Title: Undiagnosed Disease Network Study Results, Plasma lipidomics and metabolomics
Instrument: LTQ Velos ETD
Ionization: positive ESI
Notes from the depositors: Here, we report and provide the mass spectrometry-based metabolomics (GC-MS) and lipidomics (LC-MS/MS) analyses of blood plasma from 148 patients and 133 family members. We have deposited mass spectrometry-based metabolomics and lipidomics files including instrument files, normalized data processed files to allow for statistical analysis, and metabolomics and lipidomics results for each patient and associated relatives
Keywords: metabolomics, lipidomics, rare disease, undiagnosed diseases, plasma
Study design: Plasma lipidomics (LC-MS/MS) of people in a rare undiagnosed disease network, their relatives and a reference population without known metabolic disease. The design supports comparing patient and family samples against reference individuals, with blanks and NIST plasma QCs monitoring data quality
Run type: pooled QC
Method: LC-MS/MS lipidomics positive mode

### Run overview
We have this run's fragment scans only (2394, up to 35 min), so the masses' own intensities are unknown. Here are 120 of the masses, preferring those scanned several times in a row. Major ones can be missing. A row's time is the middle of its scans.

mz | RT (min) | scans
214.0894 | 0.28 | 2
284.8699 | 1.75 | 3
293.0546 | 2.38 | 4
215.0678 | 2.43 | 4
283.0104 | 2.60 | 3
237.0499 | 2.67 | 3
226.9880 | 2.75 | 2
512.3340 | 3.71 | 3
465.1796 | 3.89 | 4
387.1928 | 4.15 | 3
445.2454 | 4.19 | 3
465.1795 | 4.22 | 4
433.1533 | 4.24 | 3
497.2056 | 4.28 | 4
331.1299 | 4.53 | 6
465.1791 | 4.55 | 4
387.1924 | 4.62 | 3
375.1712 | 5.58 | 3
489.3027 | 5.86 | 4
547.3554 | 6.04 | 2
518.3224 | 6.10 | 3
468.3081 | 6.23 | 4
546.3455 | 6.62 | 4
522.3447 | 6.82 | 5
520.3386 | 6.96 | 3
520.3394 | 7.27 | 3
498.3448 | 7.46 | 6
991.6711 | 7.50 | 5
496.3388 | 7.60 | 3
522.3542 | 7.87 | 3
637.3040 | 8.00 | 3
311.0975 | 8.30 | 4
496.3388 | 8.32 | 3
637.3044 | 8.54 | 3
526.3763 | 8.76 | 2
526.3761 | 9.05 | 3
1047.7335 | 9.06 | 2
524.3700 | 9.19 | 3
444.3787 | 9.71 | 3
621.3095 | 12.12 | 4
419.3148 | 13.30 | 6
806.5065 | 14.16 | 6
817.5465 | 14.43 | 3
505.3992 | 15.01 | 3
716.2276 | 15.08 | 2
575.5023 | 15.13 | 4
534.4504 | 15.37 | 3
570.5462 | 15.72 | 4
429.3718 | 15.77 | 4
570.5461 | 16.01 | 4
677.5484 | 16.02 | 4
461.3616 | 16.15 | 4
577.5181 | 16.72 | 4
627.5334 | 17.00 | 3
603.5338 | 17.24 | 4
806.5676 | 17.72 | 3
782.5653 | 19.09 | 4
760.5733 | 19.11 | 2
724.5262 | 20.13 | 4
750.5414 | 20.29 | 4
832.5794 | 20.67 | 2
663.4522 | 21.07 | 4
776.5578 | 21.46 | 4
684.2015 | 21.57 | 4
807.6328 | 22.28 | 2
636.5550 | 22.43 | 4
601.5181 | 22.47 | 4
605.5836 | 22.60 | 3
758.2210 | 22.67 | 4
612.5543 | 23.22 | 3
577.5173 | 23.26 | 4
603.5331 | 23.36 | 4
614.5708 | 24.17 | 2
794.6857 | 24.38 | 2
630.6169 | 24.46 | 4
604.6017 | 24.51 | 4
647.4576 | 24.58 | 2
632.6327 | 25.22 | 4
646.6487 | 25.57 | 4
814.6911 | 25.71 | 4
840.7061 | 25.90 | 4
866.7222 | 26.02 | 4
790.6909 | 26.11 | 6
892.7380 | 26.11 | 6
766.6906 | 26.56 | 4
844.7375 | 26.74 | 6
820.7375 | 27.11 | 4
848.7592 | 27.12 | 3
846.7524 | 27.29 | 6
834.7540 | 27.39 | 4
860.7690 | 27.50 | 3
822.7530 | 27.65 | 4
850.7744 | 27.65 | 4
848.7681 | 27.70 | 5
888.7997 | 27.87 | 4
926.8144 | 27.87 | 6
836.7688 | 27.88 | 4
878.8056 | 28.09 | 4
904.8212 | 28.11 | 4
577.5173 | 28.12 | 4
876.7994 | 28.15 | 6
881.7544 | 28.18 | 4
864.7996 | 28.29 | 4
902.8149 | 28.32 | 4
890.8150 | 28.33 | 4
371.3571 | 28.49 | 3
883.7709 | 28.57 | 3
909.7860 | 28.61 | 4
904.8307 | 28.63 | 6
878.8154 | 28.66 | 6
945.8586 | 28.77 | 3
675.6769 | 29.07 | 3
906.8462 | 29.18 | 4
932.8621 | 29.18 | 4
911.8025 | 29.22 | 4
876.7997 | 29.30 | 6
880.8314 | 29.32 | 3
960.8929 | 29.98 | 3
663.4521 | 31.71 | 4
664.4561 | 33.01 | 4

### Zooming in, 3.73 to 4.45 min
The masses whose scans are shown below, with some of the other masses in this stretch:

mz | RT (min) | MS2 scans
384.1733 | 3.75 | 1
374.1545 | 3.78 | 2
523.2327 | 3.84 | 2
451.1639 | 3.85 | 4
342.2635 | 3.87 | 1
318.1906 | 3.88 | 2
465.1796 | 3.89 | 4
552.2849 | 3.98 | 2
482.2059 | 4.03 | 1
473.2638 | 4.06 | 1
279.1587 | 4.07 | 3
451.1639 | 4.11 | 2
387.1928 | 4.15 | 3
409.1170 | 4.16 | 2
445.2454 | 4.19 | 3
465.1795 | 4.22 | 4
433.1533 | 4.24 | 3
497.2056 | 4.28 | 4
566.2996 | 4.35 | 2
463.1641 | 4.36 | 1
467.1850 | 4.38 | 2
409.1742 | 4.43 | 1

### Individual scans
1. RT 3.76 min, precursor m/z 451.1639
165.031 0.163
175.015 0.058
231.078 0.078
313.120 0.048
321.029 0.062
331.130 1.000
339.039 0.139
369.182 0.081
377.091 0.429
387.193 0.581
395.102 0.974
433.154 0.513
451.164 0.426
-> Losses from the precursor: H2O to 433.154, C4H8 to 395.102. Candidate ion formulas, none certain: C19H33O8P2+ 0.79; C24H29NaO5P+ 0.10. Top candidate: [M+H]+ of C19H32O8P2. Assuming C19H33O8P2+: assigned product ions: 433.154 C19H31O7P2+, 395.102 C15H25O8P2+, 377.091 C15H23O7P2+, 369.182 C19H30O5P+, 339.039 C11H17O8P2+, 321.029 C11H15O7P2+, 313.120 C15H22O5P+, 231.078 C10H16O4P+, 175.015 C6H8O4P+, 165.031 C5H10O4P+. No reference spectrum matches.

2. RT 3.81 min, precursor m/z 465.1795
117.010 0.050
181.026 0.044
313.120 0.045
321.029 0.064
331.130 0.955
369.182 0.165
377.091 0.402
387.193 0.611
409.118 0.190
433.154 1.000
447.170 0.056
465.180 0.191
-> Losses from the precursor: CH4O to 433.154, C4H8 to 409.118. Candidate ion formulas, none certain: C20H35O8P2+ 0.81. Top candidate: [M+H]+ of C20H34O8P2. Assuming C20H35O8P2+: fragments: 447.170 C20H33O7P2+, 433.154 C19H31O7P2+, 409.118 C16H27O8P2+, 377.091 C15H23O7P2+, 369.182 C19H30O5P+, 321.029 C11H15O7P2+, 313.120 C15H22O5P+, 181.026 C5H10O5P+. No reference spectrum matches.

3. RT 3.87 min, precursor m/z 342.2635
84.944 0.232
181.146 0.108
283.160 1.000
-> Ion formula probably C19H36NO4+. A better scan would help confirm this. Much of the strong signal is not assigned to this ion.

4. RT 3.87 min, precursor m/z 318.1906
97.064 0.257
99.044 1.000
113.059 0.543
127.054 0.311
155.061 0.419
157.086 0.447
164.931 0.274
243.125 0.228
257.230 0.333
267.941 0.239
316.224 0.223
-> Ion formula probably C15H28NO6+.
Peak formulas, by exact mass: 157.086 = C8H13O3+; 127.054 = C10H7+; 113.059 = C6H9O2+; 99.044 = C5H7O2+; 97.064 = C6H9O+

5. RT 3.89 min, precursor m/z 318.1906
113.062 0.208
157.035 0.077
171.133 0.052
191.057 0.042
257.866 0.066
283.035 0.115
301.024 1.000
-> The ion is C15H28NO6+. A better scan would help confirm this. Much of the strong signal is not assigned to this ion.

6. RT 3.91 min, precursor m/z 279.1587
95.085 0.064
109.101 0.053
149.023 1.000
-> Tentatively Dibutyl phthalate, CCCCOC(=O)c1ccccc1C(=O)OCCCC or a related isomer (C16H22O4, [M+H]+). Class: Benzene and substituted derivatives.
Peak formulas, by exact mass: 149.023 = C8H5O3+; 109.101 = C8H13+; 95.085 = C7H11+

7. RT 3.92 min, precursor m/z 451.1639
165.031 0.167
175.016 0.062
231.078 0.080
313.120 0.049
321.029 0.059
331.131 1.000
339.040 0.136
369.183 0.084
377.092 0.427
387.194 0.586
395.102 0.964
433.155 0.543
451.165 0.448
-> Losses from the precursor: H2O to 433.155, C4H8 to 395.102. Candidate ion formulas, none certain: C19H33O8P2+ 0.75; C24H29NaO5P+ 0.09. Top candidate: [M+H]+ of C19H32O8P2. Assuming C19H33O8P2+: peaks explained: 433.155 C19H31O7P2+, 395.102 C15H25O8P2+, 377.092 C15H23O7P2+, 369.183 C19H30O5P+, 339.040 C11H17O8P2+, 321.029 C11H15O7P2+, 313.120 C15H22O5P+, 231.078 C10H16O4P+, 175.016 C6H8O4P+, 165.031 C5H10O4P+. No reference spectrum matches.

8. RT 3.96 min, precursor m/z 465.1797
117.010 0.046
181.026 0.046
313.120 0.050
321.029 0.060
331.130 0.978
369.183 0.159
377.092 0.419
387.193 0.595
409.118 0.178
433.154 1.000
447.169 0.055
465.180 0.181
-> Losses from the precursor: CH4O to 433.154, C4H8 to 409.118. Candidate ion formulas, none certain: C20H35O8P2+ 0.74. Top candidate: [M+H]+ of C20H34O8P2. Assuming C20H35O8P2+: fragments: 447.169 C20H33O7P2+, 433.154 C19H31O7P2+, 409.118 C16H27O8P2+, 377.092 C15H23O7P2+, 369.183 C19H30O5P+, 321.029 C11H15O7P2+, 313.120 C15H22O5P+, 181.026 C5H10O5P+. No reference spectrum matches.

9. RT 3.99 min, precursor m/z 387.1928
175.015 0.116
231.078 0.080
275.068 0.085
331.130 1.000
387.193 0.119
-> Losses from the precursor: C4H8 to 331.130. Candidate ion formulas, none certain: C19H32O6P+ 0.39. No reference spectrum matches.

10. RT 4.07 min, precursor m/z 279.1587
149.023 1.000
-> Tentatively Dibutyl phthalate, CCCCOC(=O)c1ccccc1C(=O)OCCCC or a related isomer (C16H22O4, [M+H]+). Class: Benzene and substituted derivatives.
Peak formulas, by exact mass: 149.023 = C8H5O3+

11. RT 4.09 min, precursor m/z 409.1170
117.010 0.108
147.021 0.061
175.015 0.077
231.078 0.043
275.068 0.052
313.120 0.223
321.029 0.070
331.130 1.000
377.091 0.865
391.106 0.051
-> Reads as metal adduct ion.

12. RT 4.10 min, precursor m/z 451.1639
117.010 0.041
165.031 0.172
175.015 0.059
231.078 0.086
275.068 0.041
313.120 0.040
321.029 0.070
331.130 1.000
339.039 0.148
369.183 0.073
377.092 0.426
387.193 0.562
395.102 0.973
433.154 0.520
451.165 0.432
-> Losses from the precursor: H2O to 433.154, C4H8 to 395.102. Candidate ion formulas, none certain: C19H33O8P2+ 0.77; C24H29NaO5P+ 0.10. Top candidate: [M+H]+ of C19H32O8P2. Assuming C19H33O8P2+: peaks explained: 433.154 C19H31O7P2+, 395.102 C15H25O8P2+, 377.092 C15H23O7P2+, 369.183 C19H30O5P+, 339.039 C11H17O8P2+, 321.029 C11H15O7P2+, 313.120 C15H22O5P+, 231.078 C10H16O4P+, 175.015 C6H8O4P+, 165.031 C5H10O4P+. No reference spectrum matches.

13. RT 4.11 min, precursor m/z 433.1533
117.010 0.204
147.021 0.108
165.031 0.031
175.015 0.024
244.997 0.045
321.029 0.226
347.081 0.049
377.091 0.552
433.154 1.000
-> Ion formula probably C19H31O7P2+.
Ranked candidates for C19H30O7P2 [M+H]+: CC(C)(C)c1ccc(OP2(=O)OCC3(COP(=O)(O)C3)CO2)c(C(C)(C)C)c1 (in silico) 0.16; none of these 0.84
Peak formulas, by exact mass: 433.154 = precursor; 377.091 = C15H23O7P2+ (C4H8 lost); 347.081 = C14H21O6P2+ (C5H10O lost); 321.029 = C11H15O7P2+; 244.997 = C5H11O7P2+; 175.015 = C6H8O4P+; 165.031 = C5H10O4P+; 147.021 = C5H8O3P+

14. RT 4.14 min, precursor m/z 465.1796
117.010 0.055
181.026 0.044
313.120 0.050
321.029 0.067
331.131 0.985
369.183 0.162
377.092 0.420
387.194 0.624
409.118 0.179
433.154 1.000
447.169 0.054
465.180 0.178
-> Losses from the precursor: CH4O to 433.154, C4H8 to 409.118. Candidate ion formulas, none certain: C20H35O8P2+ 0.78. Top candidate: [M+H]+ of C20H34O8P2. Assuming C20H35O8P2+: assigned product ions: 447.169 C20H33O7P2+, 433.154 C19H31O7P2+, 409.118 C16H27O8P2+, 377.092 C15H23O7P2+, 369.183 C19H30O5P+, 321.029 C11H15O7P2+, 313.120 C15H22O5P+, 181.026 C5H10O5P+. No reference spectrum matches.

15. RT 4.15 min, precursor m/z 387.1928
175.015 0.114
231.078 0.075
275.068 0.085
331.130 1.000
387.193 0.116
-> Losses from the precursor: C4H8 to 331.130. Candidate ion formulas, none certain: C19H32O6P+ 0.39. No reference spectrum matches.

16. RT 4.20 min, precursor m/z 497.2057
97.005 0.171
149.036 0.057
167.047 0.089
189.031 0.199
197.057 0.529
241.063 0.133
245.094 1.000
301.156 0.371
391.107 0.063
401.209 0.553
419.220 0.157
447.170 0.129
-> Ion formula probably C21H39O9P2+.
Peak formulas, by exact mass: 447.170 = C20H33O7P2+; 401.209 = C20H34O6P+ (CH5O3P lost); 301.156 = C15H26O4P+; 245.094 = C11H18O4P+; 241.063 = C11H14O4P+; 197.057 = C6H14O5P+; 189.031 = C7H10O4P+; 167.047 = C5H12O4P+; 149.036 = C5H10O3P+; 97.005 = CH6O3P+

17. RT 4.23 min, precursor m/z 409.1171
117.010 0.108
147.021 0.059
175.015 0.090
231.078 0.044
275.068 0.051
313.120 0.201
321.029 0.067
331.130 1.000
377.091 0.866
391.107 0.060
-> Reads as metal adduct ion.

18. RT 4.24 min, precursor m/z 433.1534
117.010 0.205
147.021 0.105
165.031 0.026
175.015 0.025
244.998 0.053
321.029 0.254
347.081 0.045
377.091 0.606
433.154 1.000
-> Ion formula probably C19H31O7P2+.
Ranked candidates for C19H30O7P2 [M+H]+: CC(C)(C)c1ccc(OP2(=O)OCC3(COP(=O)(O)C3)CO2)c(C(C)(C)C)c1 (in silico) 0.16; none of these 0.84
Peak formulas, by exact mass: 433.154 = precursor; 377.091 = C15H23O7P2+ (C4H8 lost); 347.081 = C14H21O6P2+ (C5H10O lost); 321.029 = C11H15O7P2+; 244.998 = C5H11O7P2+; 175.015 = C6H8O4P+; 165.031 = C5H10O4P+; 147.021 = C5H8O3P+

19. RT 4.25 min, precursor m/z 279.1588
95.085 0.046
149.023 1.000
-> Tentatively Dibutyl phthalate, CCCCOC(=O)c1ccccc1C(=O)OCCCC or a related isomer (C16H22O4, [M+H]+). Class: Benzene and substituted derivatives.
Peak formulas, by exact mass: 149.023 = C8H5O3+; 95.085 = C7H11+

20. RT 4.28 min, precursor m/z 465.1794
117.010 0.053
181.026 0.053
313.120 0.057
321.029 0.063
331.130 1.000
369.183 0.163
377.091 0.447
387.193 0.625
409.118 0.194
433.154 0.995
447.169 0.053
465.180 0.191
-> Losses from the precursor: CH4O to 433.154, C4H8 to 409.118. Candidate ion formulas, none certain: C20H35O8P2+ 0.81. Top candidate: [M+H]+ of C20H34O8P2. Assuming C20H35O8P2+: peaks explained: 447.169 C20H33O7P2+, 433.154 C19H31O7P2+, 409.118 C16H27O8P2+, 377.091 C15H23O7P2+, 369.183 C19H30O5P+, 321.029 C11H15O7P2+, 313.120 C15H22O5P+, 181.026 C5H10O5P+. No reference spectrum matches.

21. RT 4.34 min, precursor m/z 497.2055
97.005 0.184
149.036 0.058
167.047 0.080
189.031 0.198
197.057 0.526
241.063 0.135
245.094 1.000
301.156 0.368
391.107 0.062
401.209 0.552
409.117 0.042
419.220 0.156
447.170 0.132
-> Ion formula probably C21H39O9P2+.
Peak formulas, by exact mass: 447.170 = C20H33O7P2+; 409.117 = C16H27O8P2+ (C5H12O lost); 401.209 = C20H34O6P+ (CH5O3P lost); 301.156 = C15H26O4P+; 245.094 = C11H18O4P+; 241.063 = C11H14O4P+; 197.057 = C6H14O5P+; 189.031 = C7H10O4P+; 167.047 = C5H12O4P+; 149.036 = C5H10O3P+; 97.005 = CH6O3P+

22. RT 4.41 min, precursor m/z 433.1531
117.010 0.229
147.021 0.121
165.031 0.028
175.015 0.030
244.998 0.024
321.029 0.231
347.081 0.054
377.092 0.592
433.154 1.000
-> Ion formula probably C19H31O7P2+.
Ranked candidates for C19H30O7P2 [M+H]+: CC(C)(C)c1ccc(OP2(=O)OCC3(COP(=O)(O)C3)CO2)c(C(C)(C)C)c1 (in silico) 0.16; none of these 0.84
Peak formulas, by exact mass: 433.154 = precursor; 377.092 = C15H23O7P2+ (C4H8 lost); 347.081 = C14H21O6P2+ (C5H10O lost); 321.029 = C11H15O7P2+; 244.998 = C5H11O7P2+; 175.015 = C6H8O4P+; 165.031 = C5H10O4P+; 147.021 = C5H8O3P+

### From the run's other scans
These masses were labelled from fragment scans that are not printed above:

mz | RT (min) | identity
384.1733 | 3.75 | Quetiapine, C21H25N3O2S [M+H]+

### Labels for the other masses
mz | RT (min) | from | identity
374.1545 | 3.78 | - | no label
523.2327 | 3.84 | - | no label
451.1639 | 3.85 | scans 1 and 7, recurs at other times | no label (perhaps background, or a peak's tail)
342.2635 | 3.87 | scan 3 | tentatively C19H36NO4+ (the spectrum may be mixed)
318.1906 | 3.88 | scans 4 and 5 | tentatively C15H28NO6+
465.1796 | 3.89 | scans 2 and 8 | no label
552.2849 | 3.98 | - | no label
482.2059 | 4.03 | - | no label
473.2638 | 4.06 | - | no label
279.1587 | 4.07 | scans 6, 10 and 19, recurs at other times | tentatively Dibutyl phthalate or an isomer, C16H22O4 [M+H]+, usually a lab contaminant (perhaps background, or a peak's tail)
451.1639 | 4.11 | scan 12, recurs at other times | no label (perhaps background, or a peak's tail)
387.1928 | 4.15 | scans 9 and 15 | no label
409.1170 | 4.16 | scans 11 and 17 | probably a metal adduct ion
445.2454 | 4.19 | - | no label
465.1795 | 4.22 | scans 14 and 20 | no label
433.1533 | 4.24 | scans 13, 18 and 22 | tentatively C19H31O7P2+
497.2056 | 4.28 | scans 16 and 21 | tentatively C21H39O9P2+
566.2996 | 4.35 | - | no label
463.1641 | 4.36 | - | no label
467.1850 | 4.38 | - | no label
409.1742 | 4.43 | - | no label